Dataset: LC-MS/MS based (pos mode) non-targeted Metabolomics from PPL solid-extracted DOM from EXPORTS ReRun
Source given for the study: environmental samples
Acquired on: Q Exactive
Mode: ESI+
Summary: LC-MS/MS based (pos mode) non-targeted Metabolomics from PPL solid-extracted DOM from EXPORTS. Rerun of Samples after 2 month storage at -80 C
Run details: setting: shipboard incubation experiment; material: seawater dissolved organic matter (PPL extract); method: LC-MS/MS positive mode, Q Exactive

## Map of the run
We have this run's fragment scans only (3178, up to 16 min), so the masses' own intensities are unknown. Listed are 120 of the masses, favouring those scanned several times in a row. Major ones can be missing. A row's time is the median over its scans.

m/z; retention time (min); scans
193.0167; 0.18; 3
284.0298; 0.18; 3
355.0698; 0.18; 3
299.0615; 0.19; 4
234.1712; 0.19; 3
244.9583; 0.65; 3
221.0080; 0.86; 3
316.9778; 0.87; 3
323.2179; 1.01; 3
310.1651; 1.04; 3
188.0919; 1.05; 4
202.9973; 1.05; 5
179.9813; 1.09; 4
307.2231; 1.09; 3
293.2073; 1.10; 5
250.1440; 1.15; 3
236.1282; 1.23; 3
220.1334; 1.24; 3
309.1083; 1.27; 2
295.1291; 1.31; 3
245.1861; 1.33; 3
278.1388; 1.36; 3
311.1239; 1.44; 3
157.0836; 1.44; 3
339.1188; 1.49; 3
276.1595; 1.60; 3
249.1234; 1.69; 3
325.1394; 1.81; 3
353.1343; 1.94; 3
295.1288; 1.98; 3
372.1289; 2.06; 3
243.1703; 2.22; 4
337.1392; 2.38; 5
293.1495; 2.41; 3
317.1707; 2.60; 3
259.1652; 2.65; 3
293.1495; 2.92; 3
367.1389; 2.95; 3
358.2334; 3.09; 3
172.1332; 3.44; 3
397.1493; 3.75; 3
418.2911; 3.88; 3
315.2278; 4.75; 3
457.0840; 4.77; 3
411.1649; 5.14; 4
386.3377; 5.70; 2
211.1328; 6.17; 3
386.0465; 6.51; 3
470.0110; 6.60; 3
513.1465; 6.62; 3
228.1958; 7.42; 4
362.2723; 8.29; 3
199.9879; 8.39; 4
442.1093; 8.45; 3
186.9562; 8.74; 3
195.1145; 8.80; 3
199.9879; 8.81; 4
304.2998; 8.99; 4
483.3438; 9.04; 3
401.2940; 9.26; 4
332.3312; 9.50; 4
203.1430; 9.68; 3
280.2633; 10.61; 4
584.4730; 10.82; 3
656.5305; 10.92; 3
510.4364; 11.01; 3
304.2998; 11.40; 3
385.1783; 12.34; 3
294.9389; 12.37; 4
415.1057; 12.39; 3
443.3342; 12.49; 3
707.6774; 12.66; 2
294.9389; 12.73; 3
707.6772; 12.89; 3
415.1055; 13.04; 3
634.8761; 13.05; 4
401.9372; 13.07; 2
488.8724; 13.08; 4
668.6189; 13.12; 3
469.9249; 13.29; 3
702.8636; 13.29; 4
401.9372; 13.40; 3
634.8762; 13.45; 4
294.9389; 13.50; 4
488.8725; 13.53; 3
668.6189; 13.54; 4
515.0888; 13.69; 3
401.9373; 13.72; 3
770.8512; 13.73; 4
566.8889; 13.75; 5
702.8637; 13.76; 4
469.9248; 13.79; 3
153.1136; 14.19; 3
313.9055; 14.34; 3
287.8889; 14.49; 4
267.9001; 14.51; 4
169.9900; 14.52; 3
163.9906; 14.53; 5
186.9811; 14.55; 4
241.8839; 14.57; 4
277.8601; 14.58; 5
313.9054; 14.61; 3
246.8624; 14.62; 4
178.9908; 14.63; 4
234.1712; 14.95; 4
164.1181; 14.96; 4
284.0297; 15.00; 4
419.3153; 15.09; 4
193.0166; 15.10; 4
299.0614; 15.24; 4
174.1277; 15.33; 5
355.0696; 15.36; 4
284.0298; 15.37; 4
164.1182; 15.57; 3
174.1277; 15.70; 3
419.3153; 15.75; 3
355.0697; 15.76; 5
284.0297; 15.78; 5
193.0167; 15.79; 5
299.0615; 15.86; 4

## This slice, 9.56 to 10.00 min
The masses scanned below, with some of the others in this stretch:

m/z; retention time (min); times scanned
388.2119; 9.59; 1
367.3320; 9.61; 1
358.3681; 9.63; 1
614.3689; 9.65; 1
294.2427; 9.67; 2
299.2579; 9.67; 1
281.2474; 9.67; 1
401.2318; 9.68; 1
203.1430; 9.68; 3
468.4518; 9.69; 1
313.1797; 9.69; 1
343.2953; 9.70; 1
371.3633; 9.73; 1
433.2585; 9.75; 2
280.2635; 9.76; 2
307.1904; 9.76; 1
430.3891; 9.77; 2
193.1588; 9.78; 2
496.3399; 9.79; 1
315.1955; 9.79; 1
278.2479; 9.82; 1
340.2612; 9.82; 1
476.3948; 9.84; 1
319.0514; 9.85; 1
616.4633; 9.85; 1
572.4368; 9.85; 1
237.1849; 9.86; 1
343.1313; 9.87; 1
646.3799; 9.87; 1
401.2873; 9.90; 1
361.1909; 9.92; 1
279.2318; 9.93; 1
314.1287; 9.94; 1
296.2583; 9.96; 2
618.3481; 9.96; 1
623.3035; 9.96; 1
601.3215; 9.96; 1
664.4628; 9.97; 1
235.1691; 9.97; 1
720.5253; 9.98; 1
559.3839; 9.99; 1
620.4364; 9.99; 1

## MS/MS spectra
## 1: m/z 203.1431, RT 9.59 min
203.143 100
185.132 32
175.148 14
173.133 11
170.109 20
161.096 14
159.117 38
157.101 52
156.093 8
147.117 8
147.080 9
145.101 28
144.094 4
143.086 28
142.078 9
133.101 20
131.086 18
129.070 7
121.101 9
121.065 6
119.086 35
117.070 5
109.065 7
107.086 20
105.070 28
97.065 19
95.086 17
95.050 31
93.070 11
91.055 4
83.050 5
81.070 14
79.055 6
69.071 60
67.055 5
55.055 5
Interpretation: The ion is C14H19O+.
Annotated peaks: m/z 55.055 C4H7+ | m/z 67.055 C5H7+ | m/z 69.071 C5H9+ | m/z 79.055 C6H7+ | m/z 81.070 C6H9+ | m/z 83.050 C5H7O+ | m/z 91.055 C7H7+ | m/z 93.070 C7H9+ | m/z 95.050 C6H7O+ | m/z 95.086 C7H11+ | m/z 97.065 C6H9O+ | m/z 105.070 C8H9+ (C6H10O lost) | m/z 107.086 C8H11+ (C6H8O lost) | m/z 109.065 C7H9O+ (C7H10 lost) | m/z 117.070 C9H9+ (C5H10O lost) | m/z 119.086 C9H11+ (C5H8O lost) | m/z 121.065 C8H9O+ (C6H10 lost) | m/z 121.101 C9H13+ (C5H6O lost) | m/z 129.070 C10H9+ (C4H10O lost) | m/z 131.086 C10H11+ (C4H8O lost) | m/z 133.101 C10H13+ (C4H6O lost) | m/z 142.078 C11H10+• | m/z 143.086 C11H11+ (C3H8O lost) | m/z 145.101 C11H13+ (C3H6O lost) | m/z 147.080 C10H11O+ (C4H8 lost) | m/z 147.117 C11H15+ (C3H4O lost) | m/z 156.093 C12H12+• | m/z 157.101 C12H13+ (C2H6O lost) | m/z 159.117 C12H15+ (C2H4O lost) | m/z 161.096 C11H13O+ (C3H6 lost) | m/z 170.109 C13H14+• | m/z 173.133 C13H17+ (CH2O lost) | m/z 175.148 C13H19+ (CO lost) | m/z 185.132 C14H17+ (H2O lost) | m/z 203.143 precursor

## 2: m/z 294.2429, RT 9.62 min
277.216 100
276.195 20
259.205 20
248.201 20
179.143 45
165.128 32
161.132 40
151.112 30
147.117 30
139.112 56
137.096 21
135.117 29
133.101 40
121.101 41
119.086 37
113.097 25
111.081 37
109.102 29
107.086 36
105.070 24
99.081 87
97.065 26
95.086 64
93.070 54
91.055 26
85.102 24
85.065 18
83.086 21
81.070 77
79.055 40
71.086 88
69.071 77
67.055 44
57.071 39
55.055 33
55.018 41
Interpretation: The ion is C18H32NO2+.
Annotated peaks: m/z 55.018 C3H3O+ | m/z 55.055 C4H7+ | m/z 57.071 C4H9+ | m/z 67.055 C5H7+ | m/z 69.071 C5H9+ | m/z 71.086 C5H11+ | m/z 79.055 C6H7+ | m/z 81.070 C6H9+ | m/z 83.086 C6H11+ | m/z 85.065 C5H9O+ | m/z 85.102 C6H13+ | m/z 91.055 C7H7+ | m/z 93.070 C7H9+ | m/z 95.086 C7H11+ | m/z 97.065 C6H9O+ | m/z 99.081 C6H11O+ | m/z 105.070 C8H9+ | m/z 107.086 C8H11+ | m/z 109.102 C8H13+ | m/z 111.081 C7H11O+ | m/z 113.097 C7H13O+ | m/z 119.086 C9H11+ | m/z 121.101 C9H13+ | m/z 133.101 C10H13+ | m/z 135.117 C10H15+ | m/z 137.096 C9H13O+ | m/z 139.112 C9H15O+ | m/z 147.117 C11H15+ | m/z 151.112 C10H15O+ | m/z 161.132 C12H17+ | m/z 165.128 C11H17O+ | m/z 179.143 C12H19O+ | m/z 248.201 C16H26NO+ (C2H6O lost) | m/z 277.216 C18H29O2+ (NH3 lost)

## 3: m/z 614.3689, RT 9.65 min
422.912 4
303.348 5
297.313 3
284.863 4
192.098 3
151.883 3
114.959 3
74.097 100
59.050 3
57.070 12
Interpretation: Tentative formulas, best first: C35H52NO8+ 0.42. By mass alone: 74.097 C4H12N+, 57.070 C4H9+.

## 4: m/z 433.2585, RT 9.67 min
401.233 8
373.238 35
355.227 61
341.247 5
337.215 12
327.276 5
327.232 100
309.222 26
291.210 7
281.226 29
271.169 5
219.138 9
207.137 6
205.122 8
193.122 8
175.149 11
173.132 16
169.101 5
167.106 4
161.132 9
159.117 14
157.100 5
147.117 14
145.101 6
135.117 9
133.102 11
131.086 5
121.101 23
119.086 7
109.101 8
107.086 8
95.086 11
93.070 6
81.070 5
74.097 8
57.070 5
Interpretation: C25H37O6+; most likely C25H36O6 as [M+H]+. No structure assigned.
Annotated peaks: m/z 57.070 C4H9+ | m/z 81.070 C6H9+ | m/z 93.070 C7H9+ | m/z 95.086 C7H11+ | m/z 107.086 C8H11+ | m/z 109.101 C8H13+ | m/z 119.086 C9H11+ | m/z 121.101 C9H13+ | m/z 131.086 C10H11+ | m/z 133.102 C10H13+ | m/z 135.117 C10H15+ | m/z 145.101 C11H13+ | m/z 147.117 C11H15+ | m/z 159.117 C12H15+ | m/z 169.101 C13H13+ | m/z 173.132 C13H17+ | m/z 175.149 C13H19+ | m/z 193.122 C12H17O2+ | m/z 205.122 C13H17O2+ | m/z 219.138 C14H19O2+ | m/z 271.169 C18H23O2+ | m/z 281.226 C21H29+ | m/z 309.222 C22H29O+ | m/z 355.227 C23H31O3+ (C2H6O3 lost) | m/z 373.238 C23H33O4+ (C2H4O2 lost) | m/z 401.233 C24H33O5+ (CH4O lost)

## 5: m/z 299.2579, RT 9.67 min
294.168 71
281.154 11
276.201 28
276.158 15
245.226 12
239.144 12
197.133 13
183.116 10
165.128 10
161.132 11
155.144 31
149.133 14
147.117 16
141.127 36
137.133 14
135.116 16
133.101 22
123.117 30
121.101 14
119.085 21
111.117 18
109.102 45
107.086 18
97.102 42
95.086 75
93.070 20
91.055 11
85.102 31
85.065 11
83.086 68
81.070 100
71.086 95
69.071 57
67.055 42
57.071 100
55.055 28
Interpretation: C18H35O3+; most likely C18H34O3 as [M+H]+. No structure assigned. Class: Fatty Acyls.
Annotated peaks: m/z 55.055 C4H7+ | m/z 57.071 C4H9+ | m/z 67.055 C5H7+ | m/z 69.071 C5H9+ | m/z 71.086 C5H11+ | m/z 81.070 C6H9+ | m/z 83.086 C6H11+ | m/z 85.065 C5H9O+ | m/z 85.102 C6H13+ | m/z 91.055 C7H7+ | m/z 93.070 C7H9+ | m/z 95.086 C7H11+ | m/z 97.102 C7H13+ | m/z 107.086 C8H11+ | m/z 109.102 C8H13+ | m/z 111.117 C8H15+ | m/z 119.085 C9H11+ | m/z 121.101 C9H13+ | m/z 123.117 C9H15+ | m/z 133.101 C10H13+ | m/z 135.116 C10H15+ | m/z 137.133 C10H17+ | m/z 141.127 C9H17O+ | m/z 147.117 C11H15+ | m/z 149.133 C11H17+ | m/z 155.144 C10H19O+ | m/z 161.132 C12H17+ | m/z 245.226 C18H29+ (3 H2O lost)
Candidates for C18H34O3 [M+H]+, with the chance of each: 0.46 9-Oxooctadecanoic acid, CCCCCCCCCC(=O)CCCCCCCC(=O)O | 0.05 10-Oxooctadecanoic acid, CCCCCCCCC(=O)CCCCCCCCC(=O)O | 0.04 FA 18:1+1O, CCCCCCCCC1OC1CCCCCCCC(=O)O | 0.45 not listed

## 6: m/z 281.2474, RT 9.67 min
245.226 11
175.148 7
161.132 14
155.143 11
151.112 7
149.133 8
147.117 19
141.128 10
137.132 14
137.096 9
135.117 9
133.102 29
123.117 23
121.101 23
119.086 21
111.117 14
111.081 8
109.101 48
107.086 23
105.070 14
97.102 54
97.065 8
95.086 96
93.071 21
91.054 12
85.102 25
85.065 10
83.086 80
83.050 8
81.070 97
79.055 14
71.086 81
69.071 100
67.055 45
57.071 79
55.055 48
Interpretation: Comes out with scan 5, and the two masses fit one molecule, C18H34O3, as [M+H]+ there and [M+H-H2O]+ here. So this ion is probably C18H33O2+.
Annotated peaks: m/z 55.055 C4H7+ | m/z 57.071 C4H9+ | m/z 67.055 C5H7+ | m/z 69.071 C5H9+ | m/z 71.086 C5H11+ | m/z 79.055 C6H7+ | m/z 81.070 C6H9+ | m/z 83.050 C5H7O+ | m/z 83.086 C6H11+ | m/z 85.065 C5H9O+ | m/z 85.102 C6H13+ | m/z 91.054 C7H7+ | m/z 93.071 C7H9+ | m/z 95.086 C7H11+ | m/z 97.065 C6H9O+ | m/z 97.102 C7H13+ | m/z 105.070 C8H9+ | m/z 107.086 C8H11+ | m/z 109.101 C8H13+ | m/z 111.081 C7H11O+ | m/z 111.117 C8H15+ | m/z 119.086 C9H11+ | m/z 121.101 C9H13+ | m/z 123.117 C9H15+ | m/z 133.102 C10H13+ | m/z 135.117 C10H15+ | m/z 137.096 C9H13O+ | m/z 137.132 C10H17+ | m/z 141.128 C9H17O+ | m/z 147.117 C11H15+ | m/z 149.133 C11H17+ | m/z 151.112 C10H15O+ | m/z 155.143 C10H19O+ | m/z 245.226 C18H29+ (2 H2O lost)

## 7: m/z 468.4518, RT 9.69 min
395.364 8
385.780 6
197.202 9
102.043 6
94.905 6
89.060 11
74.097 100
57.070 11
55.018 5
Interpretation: Tentative formulas, best first: C28H58N3O2+ 0.62. Top candidate: [M+H]+ of C28H57N3O2. Assuming C28H58N3O2+: fragment formulas: 395.364 C24H47N2O2+, 197.202 C12H25N2+, 74.097 C4H12N+, 57.070 C4H9+, 55.018 C3H3O+.

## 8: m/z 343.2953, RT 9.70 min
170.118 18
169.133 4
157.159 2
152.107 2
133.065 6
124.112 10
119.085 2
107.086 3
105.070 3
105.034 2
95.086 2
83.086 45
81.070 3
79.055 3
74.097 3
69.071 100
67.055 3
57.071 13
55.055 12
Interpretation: Best ion formula, uncertain: C19H39N2O3+.
Annotated peaks: m/z 55.055 C4H7+ | m/z 57.071 C4H9+ | m/z 69.071 C5H9+ | m/z 83.086 C6H11+ | m/z 124.112 C8H14N+ | m/z 133.065 C9H9O+ | m/z 170.118 C9H16NO2+

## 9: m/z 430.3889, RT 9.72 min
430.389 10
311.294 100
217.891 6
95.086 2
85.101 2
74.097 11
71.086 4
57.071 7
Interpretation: The ion is C25H52NO4+. Class: Fatty Acyls.
Annotated peaks: m/z 57.071 C4H9+ | m/z 71.086 C5H11+ | m/z 74.097 C4H12N+ | m/z 311.294 C20H39O2+ | m/z 430.389 precursor
Candidates for C25H52NO4 [M]+, with the chance of each: 0.36 bis(2-hydroxyethyl)-methyl-(2-octadecanoyloxyethyl)azanium, CCCCCCCCCCCCCCCCCC(=O)OCC[N+](C)(CCO)CCO | 0.64 not listed

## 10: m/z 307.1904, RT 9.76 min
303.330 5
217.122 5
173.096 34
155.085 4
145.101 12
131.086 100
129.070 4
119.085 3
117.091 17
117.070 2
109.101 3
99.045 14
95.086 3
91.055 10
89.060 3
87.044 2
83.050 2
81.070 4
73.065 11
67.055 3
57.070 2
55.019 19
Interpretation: The ion is C18H27O4+.
Annotated peaks: m/z 55.019 C3H3O+ | m/z 73.065 C4H9O+ | m/z 81.070 C6H9+ | m/z 91.055 C7H7+ | m/z 99.045 C5H7O2+ | m/z 117.091 C6H13O2+ | m/z 129.070 C10H9+ | m/z 131.086 C10H11+ | m/z 145.101 C11H13+ | m/z 173.096 C12H13O+

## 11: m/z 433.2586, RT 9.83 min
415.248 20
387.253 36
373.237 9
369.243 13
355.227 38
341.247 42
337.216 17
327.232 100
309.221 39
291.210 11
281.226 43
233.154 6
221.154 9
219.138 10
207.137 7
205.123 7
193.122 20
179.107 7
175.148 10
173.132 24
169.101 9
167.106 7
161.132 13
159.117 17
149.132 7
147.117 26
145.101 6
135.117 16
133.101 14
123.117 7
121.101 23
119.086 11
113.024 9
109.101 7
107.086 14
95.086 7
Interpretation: C25H37O6+; most likely C25H36O6 as [M+H]+. No structure assigned.
Annotated peaks: m/z 95.086 C7H11+ | m/z 107.086 C8H11+ | m/z 109.101 C8H13+ | m/z 113.024 C5H5O3+ | m/z 119.086 C9H11+ | m/z 121.101 C9H13+ | m/z 123.117 C9H15+ | m/z 133.101 C10H13+ | m/z 135.117 C10H15+ | m/z 145.101 C11H13+ | m/z 147.117 C11H15+ | m/z 149.132 C11H17+ | m/z 159.117 C12H15+ | m/z 161.132 C12H17+ | m/z 167.106 C10H15O2+ | m/z 169.101 C13H13+ | m/z 173.132 C13H17+ | m/z 175.148 C13H19+ | m/z 179.107 C11H15O2+ | m/z 193.122 C12H17O2+ | m/z 205.123 C13H17O2+ | m/z 219.138 C14H19O2+ | m/z 221.154 C14H21O2+ | m/z 233.154 C15H21O2+ | m/z 337.216 C23H29O2+ | m/z 355.227 C23H31O3+ (C2H6O3 lost) | m/z 369.243 C24H33O3+ (CH2O2 + H2O lost) | m/z 373.237 C23H33O4+ (C2H4O2 lost) | m/z 387.253 C24H35O4+ (CH2O2 lost)

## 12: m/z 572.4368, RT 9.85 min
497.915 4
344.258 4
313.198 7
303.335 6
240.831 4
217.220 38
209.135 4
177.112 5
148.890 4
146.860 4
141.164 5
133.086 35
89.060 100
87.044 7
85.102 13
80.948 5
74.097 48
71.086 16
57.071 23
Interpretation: The ion is C28H62NO10+. Class: Organooxygen compounds.
Annotated peaks: m/z 57.071 C4H9+ | m/z 71.086 C5H11+ | m/z 85.102 C6H13+ | m/z 87.044 C4H7O2+ | m/z 89.060 C4H9O2+ | m/z 133.086 C6H13O3+ | m/z 141.164 C10H21+ | m/z 177.112 C8H17O4+

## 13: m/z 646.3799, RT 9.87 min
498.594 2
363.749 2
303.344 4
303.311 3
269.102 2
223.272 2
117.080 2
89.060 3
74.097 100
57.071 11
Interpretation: Best ion formula, uncertain: C32H56NO12+. This ion alone may not settle the call.
Annotated peaks: m/z 57.071 C4H9+ | m/z 74.097 C4H12N+

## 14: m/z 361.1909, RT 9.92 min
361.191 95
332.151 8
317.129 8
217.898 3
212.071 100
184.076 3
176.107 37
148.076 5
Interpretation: C23H25N2O2+; most likely C23H24N2O2 as [M+H]+. No structure assigned.
Annotated peaks: m/z 148.076 C9H10NO+ | m/z 176.107 C11H14NO+ | m/z 212.071 C13H10NO2+ | m/z 317.129 C20H17N2O2+ (C3H8 lost) | m/z 361.191 precursor

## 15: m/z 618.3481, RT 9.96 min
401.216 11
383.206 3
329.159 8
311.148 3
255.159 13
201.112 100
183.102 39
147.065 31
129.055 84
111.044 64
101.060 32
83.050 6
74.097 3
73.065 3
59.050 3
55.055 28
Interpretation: Likely (AA-BD)3 cyclic, O=C1CCCCC(=O)OCCCCOC(=O)CCCCC(=O)OCCCCOC(=O)CCCCC(=O)OCCCCO1 (C30H48O12, [M+NH4]+). Class: Carboxylic acids and derivatives.
Annotated peaks: m/z 55.055 C4H7+ | m/z 83.050 C5H7O+ | m/z 101.060 C5H9O2+ | m/z 111.044 C6H7O2+ | m/z 129.055 C6H9O3+ | m/z 147.065 C6H11O4+ | m/z 183.102 C10H15O3+ | m/z 201.112 C10H17O4+ | m/z 255.159 C14H23O4+
Candidates for C30H48O12 [M+NH4]+, with the chance of each: 0.80 (AA-BD)3 cyclic, O=C1CCCCC(=O)OCCCCOC(=O)CCCCC(=O)OCCCCOC(=O)CCCCC(=O)OCCCCO1 | 0.20 not listed

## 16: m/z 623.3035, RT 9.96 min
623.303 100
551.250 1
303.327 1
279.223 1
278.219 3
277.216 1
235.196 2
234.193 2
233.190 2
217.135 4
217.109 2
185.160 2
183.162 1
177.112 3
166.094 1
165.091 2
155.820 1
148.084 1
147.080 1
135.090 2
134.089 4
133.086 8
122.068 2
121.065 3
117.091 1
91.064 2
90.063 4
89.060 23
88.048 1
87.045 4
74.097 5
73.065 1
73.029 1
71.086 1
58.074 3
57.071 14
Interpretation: Appears at about the same time as scan 15, and together they fit one molecule, C30H48O12, as [M+NH4]+ there and [M+Na]+ here. So this ion is probably C30H48NaO12+.
Annotated peaks: m/z 57.071 C4H9+ | m/z 71.086 C5H11+ | m/z 73.029 C3H5O2+ | m/z 73.065 C4H9O+ | m/z 87.045 C4H7O2+ | m/z 89.060 C4H9O2+ | m/z 117.091 C6H13O2+ | m/z 121.065 C8H9O+ | m/z 133.086 C6H13O3+ | m/z 147.080 C10H11O+ | m/z 165.091 C10H13O2+ | m/z 177.112 C8H17O4+ | m/z 217.109 C10H17O5+ | m/z 233.190 C16H25O+ | m/z 277.216 C18H29O2+ | m/z 623.303 precursor

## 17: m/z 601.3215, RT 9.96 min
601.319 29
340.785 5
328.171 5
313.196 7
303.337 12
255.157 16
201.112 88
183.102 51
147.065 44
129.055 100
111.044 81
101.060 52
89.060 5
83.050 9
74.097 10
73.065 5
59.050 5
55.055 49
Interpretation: Appears at about the same time as scan 15, and the two masses fit one molecule, C30H48O12, as [M+NH4]+ there and [M+H]+ here. Likely (AA-BD)3 cyclic, O=C1CCCCC(=O)OCCCCOC(=O)CCCCC(=O)OCCCCOC(=O)CCCCC(=O)OCCCCO1 (C30H48O12, [M+H]+). Class: Carboxylic acids and derivatives.
Annotated peaks: m/z 55.055 C4H7+ | m/z 59.050 C3H7O+ | m/z 73.065 C4H9O+ | m/z 83.050 C5H7O+ | m/z 89.060 C4H9O2+ | m/z 101.060 C5H9O2+ | m/z 111.044 C6H7O2+ | m/z 129.055 C6H9O3+ | m/z 147.065 C6H11O4+ | m/z 183.102 C10H15O3+ | m/z 201.112 C10H17O4+ | m/z 313.196 C24H25+ | m/z 601.319 precursor
Candidates for C30H48O12 [M+H]+, with the chance of each: 0.79 (AA-BD)3 cyclic, O=C1CCCCC(=O)OCCCCOC(=O)CCCCC(=O)OCCCCOC(=O)CCCCC(=O)OCCCCO1 | 0.21 not listed

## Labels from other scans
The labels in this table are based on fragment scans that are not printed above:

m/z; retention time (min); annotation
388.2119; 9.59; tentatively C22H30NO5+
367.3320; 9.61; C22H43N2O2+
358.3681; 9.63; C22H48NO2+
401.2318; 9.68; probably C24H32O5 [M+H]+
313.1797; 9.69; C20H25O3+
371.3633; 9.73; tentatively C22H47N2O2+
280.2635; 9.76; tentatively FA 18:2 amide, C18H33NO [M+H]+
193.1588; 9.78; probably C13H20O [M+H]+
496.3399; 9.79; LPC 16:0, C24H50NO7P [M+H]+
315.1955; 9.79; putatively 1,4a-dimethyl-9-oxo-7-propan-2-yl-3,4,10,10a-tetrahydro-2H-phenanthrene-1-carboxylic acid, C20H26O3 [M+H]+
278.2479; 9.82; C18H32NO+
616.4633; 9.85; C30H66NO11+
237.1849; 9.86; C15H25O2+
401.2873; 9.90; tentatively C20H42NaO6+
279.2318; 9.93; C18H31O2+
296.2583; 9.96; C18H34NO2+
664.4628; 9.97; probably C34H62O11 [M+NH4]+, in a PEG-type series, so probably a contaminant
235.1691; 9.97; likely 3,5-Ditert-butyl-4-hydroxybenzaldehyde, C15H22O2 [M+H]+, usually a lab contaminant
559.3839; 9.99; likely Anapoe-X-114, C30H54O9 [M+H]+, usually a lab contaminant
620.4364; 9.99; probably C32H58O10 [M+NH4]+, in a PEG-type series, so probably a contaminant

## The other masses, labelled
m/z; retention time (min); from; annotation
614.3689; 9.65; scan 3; not assigned
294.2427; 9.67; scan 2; C18H32NO2+
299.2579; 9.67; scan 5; probably C18H34O3 [M+H]+
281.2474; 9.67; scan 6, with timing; probably [M+H-H2O]+ of the molecule that gives 299.2579 (C18H34O3)
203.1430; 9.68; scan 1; C14H19O+
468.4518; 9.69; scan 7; not assigned
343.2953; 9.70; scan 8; tentatively C19H39N2O3+
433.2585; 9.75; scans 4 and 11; probably C25H36O6 [M+H]+
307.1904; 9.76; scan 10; C18H27O4+
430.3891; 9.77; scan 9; C25H52NO4+
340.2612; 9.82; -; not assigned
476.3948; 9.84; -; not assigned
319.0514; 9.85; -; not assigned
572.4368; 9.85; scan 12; C28H62NO10+
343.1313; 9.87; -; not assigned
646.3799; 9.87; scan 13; tentatively C32H56NO12+
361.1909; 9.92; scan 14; probably C23H24N2O2 [M+H]+
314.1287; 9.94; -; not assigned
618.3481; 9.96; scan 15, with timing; probably [M+NH4]+ of the molecule that gives 601.3215 (likely (AA-BD)3 cyclic), usually a lab contaminant
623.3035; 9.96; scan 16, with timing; probably [M+Na]+ of the molecule that gives 601.3215 (likely (AA-BD)3 cyclic), usually a lab contaminant
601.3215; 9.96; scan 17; likely (AA-BD)3 cyclic, C30H48O12 [M+H]+, usually a lab contaminant
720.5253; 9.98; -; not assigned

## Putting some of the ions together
- At 9.67 min, 2 masses probably come from one molecule, C18H34O3: 299.2579 [M+H]+ and 281.2474 [M+H-H2O]+.
- At 9.96 min, 3 masses probably come from one molecule, likely (AA-BD)3 cyclic (C30H48O12), usually a lab contaminant: 601.3215 [M+H]+, 623.3035 [M+Na]+ and 618.3481 [M+NH4]+.